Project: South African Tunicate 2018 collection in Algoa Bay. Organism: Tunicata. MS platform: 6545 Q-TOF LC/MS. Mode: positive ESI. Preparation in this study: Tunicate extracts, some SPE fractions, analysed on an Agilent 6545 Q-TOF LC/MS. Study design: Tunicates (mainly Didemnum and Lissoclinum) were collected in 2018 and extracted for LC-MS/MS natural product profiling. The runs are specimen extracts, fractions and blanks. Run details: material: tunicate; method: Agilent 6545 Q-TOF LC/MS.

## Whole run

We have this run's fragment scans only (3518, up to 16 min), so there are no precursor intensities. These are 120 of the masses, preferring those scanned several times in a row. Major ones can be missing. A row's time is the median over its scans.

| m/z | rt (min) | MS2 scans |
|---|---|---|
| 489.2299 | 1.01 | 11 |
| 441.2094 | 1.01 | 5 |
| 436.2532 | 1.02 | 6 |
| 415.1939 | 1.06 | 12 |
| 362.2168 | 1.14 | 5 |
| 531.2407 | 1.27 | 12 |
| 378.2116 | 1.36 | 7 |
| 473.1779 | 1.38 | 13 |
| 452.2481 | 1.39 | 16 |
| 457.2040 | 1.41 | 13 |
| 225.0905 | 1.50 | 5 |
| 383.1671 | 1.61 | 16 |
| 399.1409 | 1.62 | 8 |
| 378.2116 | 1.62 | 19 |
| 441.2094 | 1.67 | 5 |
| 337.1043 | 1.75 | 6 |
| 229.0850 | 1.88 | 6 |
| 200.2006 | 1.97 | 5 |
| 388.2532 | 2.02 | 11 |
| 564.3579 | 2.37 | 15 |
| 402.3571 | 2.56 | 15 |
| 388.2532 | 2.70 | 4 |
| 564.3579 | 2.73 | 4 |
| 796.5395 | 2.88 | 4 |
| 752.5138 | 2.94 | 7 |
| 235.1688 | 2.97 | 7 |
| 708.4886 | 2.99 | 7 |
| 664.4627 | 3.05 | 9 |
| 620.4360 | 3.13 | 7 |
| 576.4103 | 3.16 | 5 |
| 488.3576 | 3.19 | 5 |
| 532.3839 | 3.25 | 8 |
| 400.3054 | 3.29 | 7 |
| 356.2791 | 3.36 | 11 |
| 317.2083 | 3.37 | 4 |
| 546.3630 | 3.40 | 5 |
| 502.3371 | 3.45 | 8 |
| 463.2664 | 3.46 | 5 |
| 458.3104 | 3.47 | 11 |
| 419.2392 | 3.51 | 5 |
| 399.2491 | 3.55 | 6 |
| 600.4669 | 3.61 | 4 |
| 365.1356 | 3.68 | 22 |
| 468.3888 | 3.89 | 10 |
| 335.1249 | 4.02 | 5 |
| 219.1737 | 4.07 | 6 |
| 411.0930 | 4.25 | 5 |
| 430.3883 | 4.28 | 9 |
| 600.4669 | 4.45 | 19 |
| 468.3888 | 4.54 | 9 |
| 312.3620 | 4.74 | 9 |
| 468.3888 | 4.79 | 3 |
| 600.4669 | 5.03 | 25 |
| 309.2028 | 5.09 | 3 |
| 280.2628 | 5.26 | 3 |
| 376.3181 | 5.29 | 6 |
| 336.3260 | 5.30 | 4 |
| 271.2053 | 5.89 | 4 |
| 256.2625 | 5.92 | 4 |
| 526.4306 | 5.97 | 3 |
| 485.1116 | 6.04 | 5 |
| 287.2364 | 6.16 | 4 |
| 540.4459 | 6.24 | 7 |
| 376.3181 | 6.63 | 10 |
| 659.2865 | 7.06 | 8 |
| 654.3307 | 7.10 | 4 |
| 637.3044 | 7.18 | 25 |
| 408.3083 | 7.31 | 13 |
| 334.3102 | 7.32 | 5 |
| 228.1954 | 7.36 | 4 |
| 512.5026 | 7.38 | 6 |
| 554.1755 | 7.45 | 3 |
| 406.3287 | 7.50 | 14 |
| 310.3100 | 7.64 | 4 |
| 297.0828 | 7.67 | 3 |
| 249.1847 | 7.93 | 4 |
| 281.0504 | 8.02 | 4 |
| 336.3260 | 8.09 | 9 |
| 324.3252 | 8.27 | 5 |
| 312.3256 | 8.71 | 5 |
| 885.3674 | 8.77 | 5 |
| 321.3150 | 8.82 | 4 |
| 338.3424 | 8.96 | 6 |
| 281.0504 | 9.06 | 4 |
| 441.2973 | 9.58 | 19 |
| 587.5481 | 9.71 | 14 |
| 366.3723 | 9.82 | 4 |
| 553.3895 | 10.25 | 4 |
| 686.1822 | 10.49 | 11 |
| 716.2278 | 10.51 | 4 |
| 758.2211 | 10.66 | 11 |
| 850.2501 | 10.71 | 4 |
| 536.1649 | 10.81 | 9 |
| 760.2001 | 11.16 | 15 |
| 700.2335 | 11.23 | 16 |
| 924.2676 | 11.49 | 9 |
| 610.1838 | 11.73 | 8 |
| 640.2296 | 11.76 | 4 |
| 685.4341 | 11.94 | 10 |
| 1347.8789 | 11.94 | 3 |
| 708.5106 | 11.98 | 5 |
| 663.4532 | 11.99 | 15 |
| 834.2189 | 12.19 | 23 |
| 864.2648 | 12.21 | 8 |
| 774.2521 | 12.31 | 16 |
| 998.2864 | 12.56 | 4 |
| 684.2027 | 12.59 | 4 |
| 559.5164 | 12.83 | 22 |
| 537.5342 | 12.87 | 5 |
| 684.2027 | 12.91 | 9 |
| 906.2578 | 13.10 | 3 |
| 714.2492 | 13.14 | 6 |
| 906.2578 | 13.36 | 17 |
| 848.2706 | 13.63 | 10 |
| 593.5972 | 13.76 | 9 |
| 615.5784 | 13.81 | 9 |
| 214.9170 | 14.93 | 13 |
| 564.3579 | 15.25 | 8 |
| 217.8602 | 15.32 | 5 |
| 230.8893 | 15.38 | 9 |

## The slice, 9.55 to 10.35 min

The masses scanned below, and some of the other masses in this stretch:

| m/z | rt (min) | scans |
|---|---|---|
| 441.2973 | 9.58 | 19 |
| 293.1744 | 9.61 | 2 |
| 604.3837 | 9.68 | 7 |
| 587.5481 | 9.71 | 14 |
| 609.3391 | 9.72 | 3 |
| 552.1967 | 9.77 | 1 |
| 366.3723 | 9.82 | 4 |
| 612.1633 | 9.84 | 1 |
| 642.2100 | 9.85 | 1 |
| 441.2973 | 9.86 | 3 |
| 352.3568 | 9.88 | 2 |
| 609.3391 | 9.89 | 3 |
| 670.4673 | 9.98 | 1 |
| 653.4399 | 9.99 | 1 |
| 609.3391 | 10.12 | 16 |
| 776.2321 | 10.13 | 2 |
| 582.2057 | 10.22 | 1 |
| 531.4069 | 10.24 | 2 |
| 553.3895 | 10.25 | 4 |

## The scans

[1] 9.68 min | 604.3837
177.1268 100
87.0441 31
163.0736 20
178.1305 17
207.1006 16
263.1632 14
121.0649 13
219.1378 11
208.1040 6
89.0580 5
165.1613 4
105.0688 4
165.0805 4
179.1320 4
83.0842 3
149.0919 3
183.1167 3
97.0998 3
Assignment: [M+NH4]+ of C34H50O8; best candidate, uncertain: Cc1cc(CCC(=O)OCCOCCOCCOC(=O)CCc2cc(C)c(O)c(C(C)(C)C)c2)cc(C(C)(C)C)c1O. Confidence 0.69. Class: Benzene and substituted derivatives.
Chance of each structure for C34H50O8 [M+NH4]+:
Cc1cc(CCC(=O)OCCOCCOCCOC(=O)CCc2cc(C)c(O)c(C(C)(C)C)c2)cc(C(C)(C)C)c1O: 0.69
Cc1cc(CCC(=O)OCCOCCOCCOC(=O)CCc2cc(C)c(O)c(C(C)(C)C)c2)cc(CC(C)C)c1O: 0.03
not listed: 0.28
Peak formulas, by exact mass:
263.1632 C16H23O3+
219.1378 C14H19O2+
207.1006 C12H15O3+
177.1268 C12H17O+
121.0649 C8H9O+
105.0688 C8H9+
87.0441 C4H7O2+

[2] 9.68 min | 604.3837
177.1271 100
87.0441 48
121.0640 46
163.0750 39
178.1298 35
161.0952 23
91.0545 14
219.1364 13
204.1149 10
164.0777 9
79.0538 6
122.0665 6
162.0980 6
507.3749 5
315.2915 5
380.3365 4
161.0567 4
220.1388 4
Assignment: [M+NH4]+ of C34H50O8, probably Cc1cc(CCC(=O)OCCOCCOCCOC(=O)CCc2cc(C)c(O)c(C(C)(C)C)c2)cc(C(C)(C)C)c1O. Confidence 0.71. Class: Benzene and substituted derivatives.
Chance of each structure for C34H50O8 [M+NH4]+:
Cc1cc(CCC(=O)OCCOCCOCCOC(=O)CCc2cc(C)c(O)c(C(C)(C)C)c2)cc(C(C)(C)C)c1O: 0.71
Cc1cc(CCC(=O)OCCOCCOCCOC(=O)CCc2cc(C)c(O)c(C(C)(C)C)c2)cc(CC(C)C)c1O: 0.03
not listed: 0.26
Peak formulas, by exact mass:
204.1149 C13H16O2+•
177.1271 C12H17O+
163.0750 C10H11O2+
161.0952 C11H13O+
121.0640 C8H9O+
91.0545 C7H7+ benzyl/tropylium
87.0441 C4H7O2+
79.0538 C6H7+

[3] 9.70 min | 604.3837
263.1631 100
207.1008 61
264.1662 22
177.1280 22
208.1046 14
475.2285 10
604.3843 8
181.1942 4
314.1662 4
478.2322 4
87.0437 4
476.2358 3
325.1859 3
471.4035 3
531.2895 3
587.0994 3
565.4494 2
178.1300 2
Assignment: [M+NH4]+ of C34H50O8, probably Cc1cc(CCC(=O)OCCOCCOCCOC(=O)CCc2cc(C)c(O)c(C(C)(C)C)c2)cc(C(C)(C)C)c1O. Confidence 0.73. Class: Benzene and substituted derivatives.
Chance of each structure for C34H50O8 [M+NH4]+:
Cc1cc(CCC(=O)OCCOCCOCCOC(=O)CCc2cc(C)c(O)c(C(C)(C)C)c2)cc(C(C)(C)C)c1O: 0.73
Cc1cc(O)c(C(C)(C)C)cc1CCC(=O)OCCOCCOCCOC(=O)CCc1cc(C(C)(C)C)c(O)cc1C: 0.05
not listed: 0.22
Peak formulas, by exact mass:
604.3843 C34H54NO8+ (precursor)
263.1631 C16H23O3+
207.1008 C12H15O3+
181.1942 C13H25+
177.1280 C12H17O+

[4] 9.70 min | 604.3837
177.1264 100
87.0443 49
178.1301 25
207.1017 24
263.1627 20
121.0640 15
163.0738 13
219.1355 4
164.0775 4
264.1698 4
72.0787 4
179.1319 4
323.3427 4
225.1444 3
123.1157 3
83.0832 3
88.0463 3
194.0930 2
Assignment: [M+NH4]+ of C34H50O8, probably Cc1cc(CCC(=O)OCCOCCOCCOC(=O)CCc2cc(C)c(O)c(C(C)(C)C)c2)cc(C(C)(C)C)c1O. Confidence 0.84. Class: Benzene and substituted derivatives.
Chance of each structure for C34H50O8 [M+NH4]+:
Cc1cc(CCC(=O)OCCOCCOCCOC(=O)CCc2cc(C)c(O)c(C(C)(C)C)c2)cc(C(C)(C)C)c1O: 0.84
not listed: 0.16
Peak formulas, by exact mass:
263.1627 C16H23O3+
207.1017 C12H15O3+
177.1264 C12H17O+
121.0640 C8H9O+
87.0443 C4H7O2+

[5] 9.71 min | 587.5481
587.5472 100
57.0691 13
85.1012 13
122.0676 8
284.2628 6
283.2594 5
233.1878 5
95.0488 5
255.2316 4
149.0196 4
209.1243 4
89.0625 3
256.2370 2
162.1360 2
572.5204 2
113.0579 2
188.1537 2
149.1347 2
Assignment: Best ion formula, uncertain: C36H72N2NaO2+. Another ion of the same compound would help confirm this. Confidence 0.68.
Peak formulas, by exact mass:
587.5472 C36H72N2NaO2+ (precursor)
255.2316 C16H31O2+
233.1878 C14H26NaO+
113.0579 C4H10NaO2+
95.0488 C6H7O+
85.1012 C6H13+
57.0691 C4H9+

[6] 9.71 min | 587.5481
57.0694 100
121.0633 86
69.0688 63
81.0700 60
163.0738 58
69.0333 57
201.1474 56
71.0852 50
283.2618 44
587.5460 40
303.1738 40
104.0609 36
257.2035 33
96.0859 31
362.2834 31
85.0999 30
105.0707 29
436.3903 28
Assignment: Best ion formula, uncertain: C36H72N2NaO2+. Another ion of the same compound would help confirm this.

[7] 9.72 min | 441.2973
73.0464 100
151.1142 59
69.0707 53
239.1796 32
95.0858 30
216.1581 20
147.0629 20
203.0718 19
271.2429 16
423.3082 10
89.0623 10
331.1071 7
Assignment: Best ion formula, uncertain: C26H42NaO4+. Much of the strong signal is not assigned to this ion.

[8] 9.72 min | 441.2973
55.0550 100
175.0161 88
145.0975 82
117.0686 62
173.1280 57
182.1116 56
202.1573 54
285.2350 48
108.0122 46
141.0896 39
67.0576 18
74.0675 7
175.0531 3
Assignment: Ion formula C26H42NaO4+; adduct and structure open. A better scan would help confirm this.

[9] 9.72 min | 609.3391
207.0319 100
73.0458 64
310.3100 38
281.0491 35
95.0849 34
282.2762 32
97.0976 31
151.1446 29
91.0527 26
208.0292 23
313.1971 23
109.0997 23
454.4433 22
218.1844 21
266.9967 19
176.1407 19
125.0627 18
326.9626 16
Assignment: Best ion formula, uncertain: C34H50NaO8+. A better scan would help confirm this. Much of the strong signal is not assigned to this ion.

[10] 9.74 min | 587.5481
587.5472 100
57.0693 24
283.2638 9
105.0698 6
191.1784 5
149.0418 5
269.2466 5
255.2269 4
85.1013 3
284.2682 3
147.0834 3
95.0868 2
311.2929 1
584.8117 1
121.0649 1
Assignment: Ion C36H72N2NaO2+, likely [M+Na]+ of C36H72N2O2; structure open. Another ion of the same compound would help confirm this. Confidence 0.73.
Peak formulas, by exact mass:
587.5472 C36H72N2NaO2+ (precursor)
311.2929 C20H39O2+
283.2638 C18H35O2+
269.2466 C17H33O2+
191.1784 C14H23+
105.0698 C8H9+
85.1013 C6H13+
57.0693 C4H9+

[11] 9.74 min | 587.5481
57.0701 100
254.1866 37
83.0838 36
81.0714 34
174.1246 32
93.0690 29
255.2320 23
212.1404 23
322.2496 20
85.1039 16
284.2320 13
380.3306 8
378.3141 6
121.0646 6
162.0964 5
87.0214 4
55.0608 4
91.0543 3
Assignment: Ion C36H72N2NaO2+, likely [M+Na]+ of C36H72N2O2; structure open. Another ion of the same compound would help confirm this. Confidence 0.72.
Peak formulas, by exact mass:
255.2320 C16H31O2+
174.1246 C10H17NNa+
121.0646 C8H9O+
93.0690 C7H9+
57.0701 C4H9+

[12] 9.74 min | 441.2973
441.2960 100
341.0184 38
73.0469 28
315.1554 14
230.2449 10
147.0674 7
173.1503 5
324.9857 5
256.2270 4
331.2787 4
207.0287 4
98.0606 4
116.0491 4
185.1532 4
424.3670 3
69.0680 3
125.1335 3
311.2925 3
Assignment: Ion formula C26H42NaO4+; adduct and structure open. Another ion of the same compound would help confirm this.

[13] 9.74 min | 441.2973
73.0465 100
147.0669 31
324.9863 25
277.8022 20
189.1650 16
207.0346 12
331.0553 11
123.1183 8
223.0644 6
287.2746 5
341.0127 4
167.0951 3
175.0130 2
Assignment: Ion formula C26H42NaO4+; adduct and structure open. Another ion of the same compound would help confirm this. Much of the strong signal is not assigned to this ion.

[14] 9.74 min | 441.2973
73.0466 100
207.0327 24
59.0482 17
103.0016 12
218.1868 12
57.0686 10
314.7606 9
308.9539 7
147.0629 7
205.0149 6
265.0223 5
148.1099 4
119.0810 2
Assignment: Best ion formula, uncertain: C26H42NaO4+. A better scan would help confirm this. Much of the strong signal is not assigned to this ion.

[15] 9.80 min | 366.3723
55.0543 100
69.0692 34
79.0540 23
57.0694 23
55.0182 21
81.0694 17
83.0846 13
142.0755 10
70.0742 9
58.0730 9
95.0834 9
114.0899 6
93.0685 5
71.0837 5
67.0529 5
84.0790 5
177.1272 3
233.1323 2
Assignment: Ion formula C24H48NO+; adduct and structure open. A better scan would help confirm this. Confidence 0.98.
Peak formulas, by exact mass:
83.0846 C6H11+
81.0694 C6H9+
79.0540 C6H7+
69.0692 C5H9+
57.0694 C4H9+
55.0543 C4H7+
55.0182 C3H3O+

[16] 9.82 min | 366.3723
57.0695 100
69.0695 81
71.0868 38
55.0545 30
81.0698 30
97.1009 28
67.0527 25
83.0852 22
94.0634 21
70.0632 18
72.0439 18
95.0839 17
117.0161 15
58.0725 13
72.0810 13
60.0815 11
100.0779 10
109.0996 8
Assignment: Ion C24H48NO+, likely [M+H]+ of C24H47NO; structure open. Confidence 0.83. Class: Fatty Acyls.
Peak formulas, by exact mass:
97.1009 C7H13+
83.0852 C6H11+
81.0698 C6H9+
72.0810 C4H10N+
72.0439 C3H6NO+
69.0695 C5H9+
60.0815 C3H10N+
57.0695 C4H9+
55.0545 C4H7+

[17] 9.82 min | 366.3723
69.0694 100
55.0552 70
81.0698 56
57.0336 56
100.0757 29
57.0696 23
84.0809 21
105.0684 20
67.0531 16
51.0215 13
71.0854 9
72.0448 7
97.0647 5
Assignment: Ion C24H48NO+, likely [M+H]+ of C24H47NO; structure open. A better scan would help confirm this. Confidence 0.81.
Peak formulas, by exact mass:
100.0757 C5H10NO+
97.0647 C6H9O+
84.0809 C5H10N+
81.0698 C6H9+
72.0448 C3H6NO+
71.0854 C5H11+
69.0694 C5H9+
57.0696 C4H9+
57.0336 C3H5O+

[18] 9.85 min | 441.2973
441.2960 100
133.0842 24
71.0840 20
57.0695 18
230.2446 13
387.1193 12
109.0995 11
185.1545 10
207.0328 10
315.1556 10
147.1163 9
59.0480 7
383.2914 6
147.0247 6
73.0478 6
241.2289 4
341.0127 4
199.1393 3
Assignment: Best ion formula, uncertain: C26H42NaO4+.

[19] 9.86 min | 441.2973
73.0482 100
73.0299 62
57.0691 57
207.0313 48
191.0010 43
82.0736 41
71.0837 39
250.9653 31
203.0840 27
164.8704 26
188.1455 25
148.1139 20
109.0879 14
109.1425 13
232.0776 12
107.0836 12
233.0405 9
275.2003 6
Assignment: Best ion formula, uncertain: C26H42NaO4+. A better scan would help confirm this. Much of the strong signal is not assigned to this ion.

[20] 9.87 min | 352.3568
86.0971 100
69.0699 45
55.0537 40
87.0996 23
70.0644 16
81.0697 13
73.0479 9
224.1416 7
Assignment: Ion C23H46NO+, likely [M+H]+ of C23H45NO; structure open. Confidence 0.91. Class: Piperidines. A better scan would help confirm this.
Chance of each structure for C23H45NO [M+H]+:
1-piperidin-1-yloctadecan-1-one, CCCCCCCCCCCCCCCCCC(=O)N1CCCCC1 (in silico): 0.12
not listed: 0.88
Peak formulas, by exact mass:
86.0971 C5H12N+
81.0697 C6H9+
70.0644 C4H8N+
69.0699 C5H9+
55.0537 C4H7+

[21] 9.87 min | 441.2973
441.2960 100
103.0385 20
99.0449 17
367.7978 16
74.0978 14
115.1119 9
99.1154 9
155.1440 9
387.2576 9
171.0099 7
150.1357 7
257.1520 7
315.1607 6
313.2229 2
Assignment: Best ion formula, uncertain: C26H42NaO4+. A better scan would help confirm this.

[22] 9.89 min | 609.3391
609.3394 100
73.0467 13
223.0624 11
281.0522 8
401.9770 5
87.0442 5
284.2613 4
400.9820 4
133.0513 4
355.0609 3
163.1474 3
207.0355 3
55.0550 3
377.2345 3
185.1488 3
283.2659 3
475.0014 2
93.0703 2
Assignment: Best ion formula, uncertain: C34H50NaO8+. A better scan would help confirm this.

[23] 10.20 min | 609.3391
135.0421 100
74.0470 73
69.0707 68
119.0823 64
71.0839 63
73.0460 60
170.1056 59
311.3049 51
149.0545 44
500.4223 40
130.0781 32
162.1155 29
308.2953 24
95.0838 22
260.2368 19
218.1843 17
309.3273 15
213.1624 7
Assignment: Best ion formula, uncertain: C34H50NaO8+. A better scan would help confirm this.

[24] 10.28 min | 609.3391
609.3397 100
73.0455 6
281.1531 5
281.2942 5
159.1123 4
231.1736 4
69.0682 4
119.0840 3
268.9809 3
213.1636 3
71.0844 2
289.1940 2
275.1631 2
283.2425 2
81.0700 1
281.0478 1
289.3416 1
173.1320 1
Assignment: Best ion formula, uncertain: C34H50NaO8+. A better scan would help confirm this.

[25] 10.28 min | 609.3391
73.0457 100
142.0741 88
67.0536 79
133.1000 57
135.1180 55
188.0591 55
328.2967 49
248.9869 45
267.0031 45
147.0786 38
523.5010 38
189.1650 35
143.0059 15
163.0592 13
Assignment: Best ion formula, uncertain: C34H50NaO8+. A better scan would help confirm this.

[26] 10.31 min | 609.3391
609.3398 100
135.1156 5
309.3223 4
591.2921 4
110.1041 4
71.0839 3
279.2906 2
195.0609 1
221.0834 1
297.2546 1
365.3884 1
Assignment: Best ion formula, uncertain: C34H50NaO8+. A better scan would help confirm this.

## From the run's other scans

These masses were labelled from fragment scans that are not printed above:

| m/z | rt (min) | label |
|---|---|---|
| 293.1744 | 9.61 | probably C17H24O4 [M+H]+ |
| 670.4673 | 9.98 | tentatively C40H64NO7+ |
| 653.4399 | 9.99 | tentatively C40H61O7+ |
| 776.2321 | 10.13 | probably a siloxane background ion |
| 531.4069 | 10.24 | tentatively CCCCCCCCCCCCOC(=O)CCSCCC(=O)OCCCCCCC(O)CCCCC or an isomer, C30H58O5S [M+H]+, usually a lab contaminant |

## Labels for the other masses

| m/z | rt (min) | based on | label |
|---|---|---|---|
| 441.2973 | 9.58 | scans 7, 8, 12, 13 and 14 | tentatively C26H42NaO4+ (the spectrum may be mixed) |
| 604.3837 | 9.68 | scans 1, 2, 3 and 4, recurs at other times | likely Cc1cc(CCC(=O)OCCOCCOCCOC(=O)CCc2cc(C)c(O)c(C(C)(C)C)c2)cc(C(C)(C)C)c1O, C34H50O8 [M+NH4]+, usually a lab contaminant (perhaps background, or a peak's tail) |
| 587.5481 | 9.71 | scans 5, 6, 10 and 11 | probably C36H72N2O2 [M+Na]+ |
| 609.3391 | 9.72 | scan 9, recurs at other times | tentatively C34H50NaO8+ (the spectrum may be mixed) (perhaps background, or a peak's tail) |
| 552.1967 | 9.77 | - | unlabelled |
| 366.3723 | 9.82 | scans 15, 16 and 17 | probably C24H47NO [M+H]+ |
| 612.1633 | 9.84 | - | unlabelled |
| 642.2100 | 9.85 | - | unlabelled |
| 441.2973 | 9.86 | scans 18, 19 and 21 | tentatively C26H42NaO4+ |
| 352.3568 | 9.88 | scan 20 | probably C23H45NO [M+H]+ |
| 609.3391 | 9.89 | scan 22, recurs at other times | tentatively C34H50NaO8+ (perhaps background, or a peak's tail) |
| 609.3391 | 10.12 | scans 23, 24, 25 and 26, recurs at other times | tentatively C34H50NaO8+ (perhaps background, or a peak's tail) |
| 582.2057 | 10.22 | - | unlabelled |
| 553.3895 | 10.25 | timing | probably [M+Na]+ of the molecule that gives 531.4069 (tentatively CCCCCCCCCCCCOC(=O)CCSCCC(=O)OCCCCCCC(O)CCCCC or an isomer), usually a lab contaminant |

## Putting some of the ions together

- At 10.24 min, 2 masses probably come from one molecule, tentatively CCCCCCCCCCCCOC(=O)CCSCCC(=O)OCCCCCCC(O)CCCCC or an isomer (C30H58O5S), usually a lab contaminant: 531.4069 [M+H]+ and 553.3895 [M+Na]+.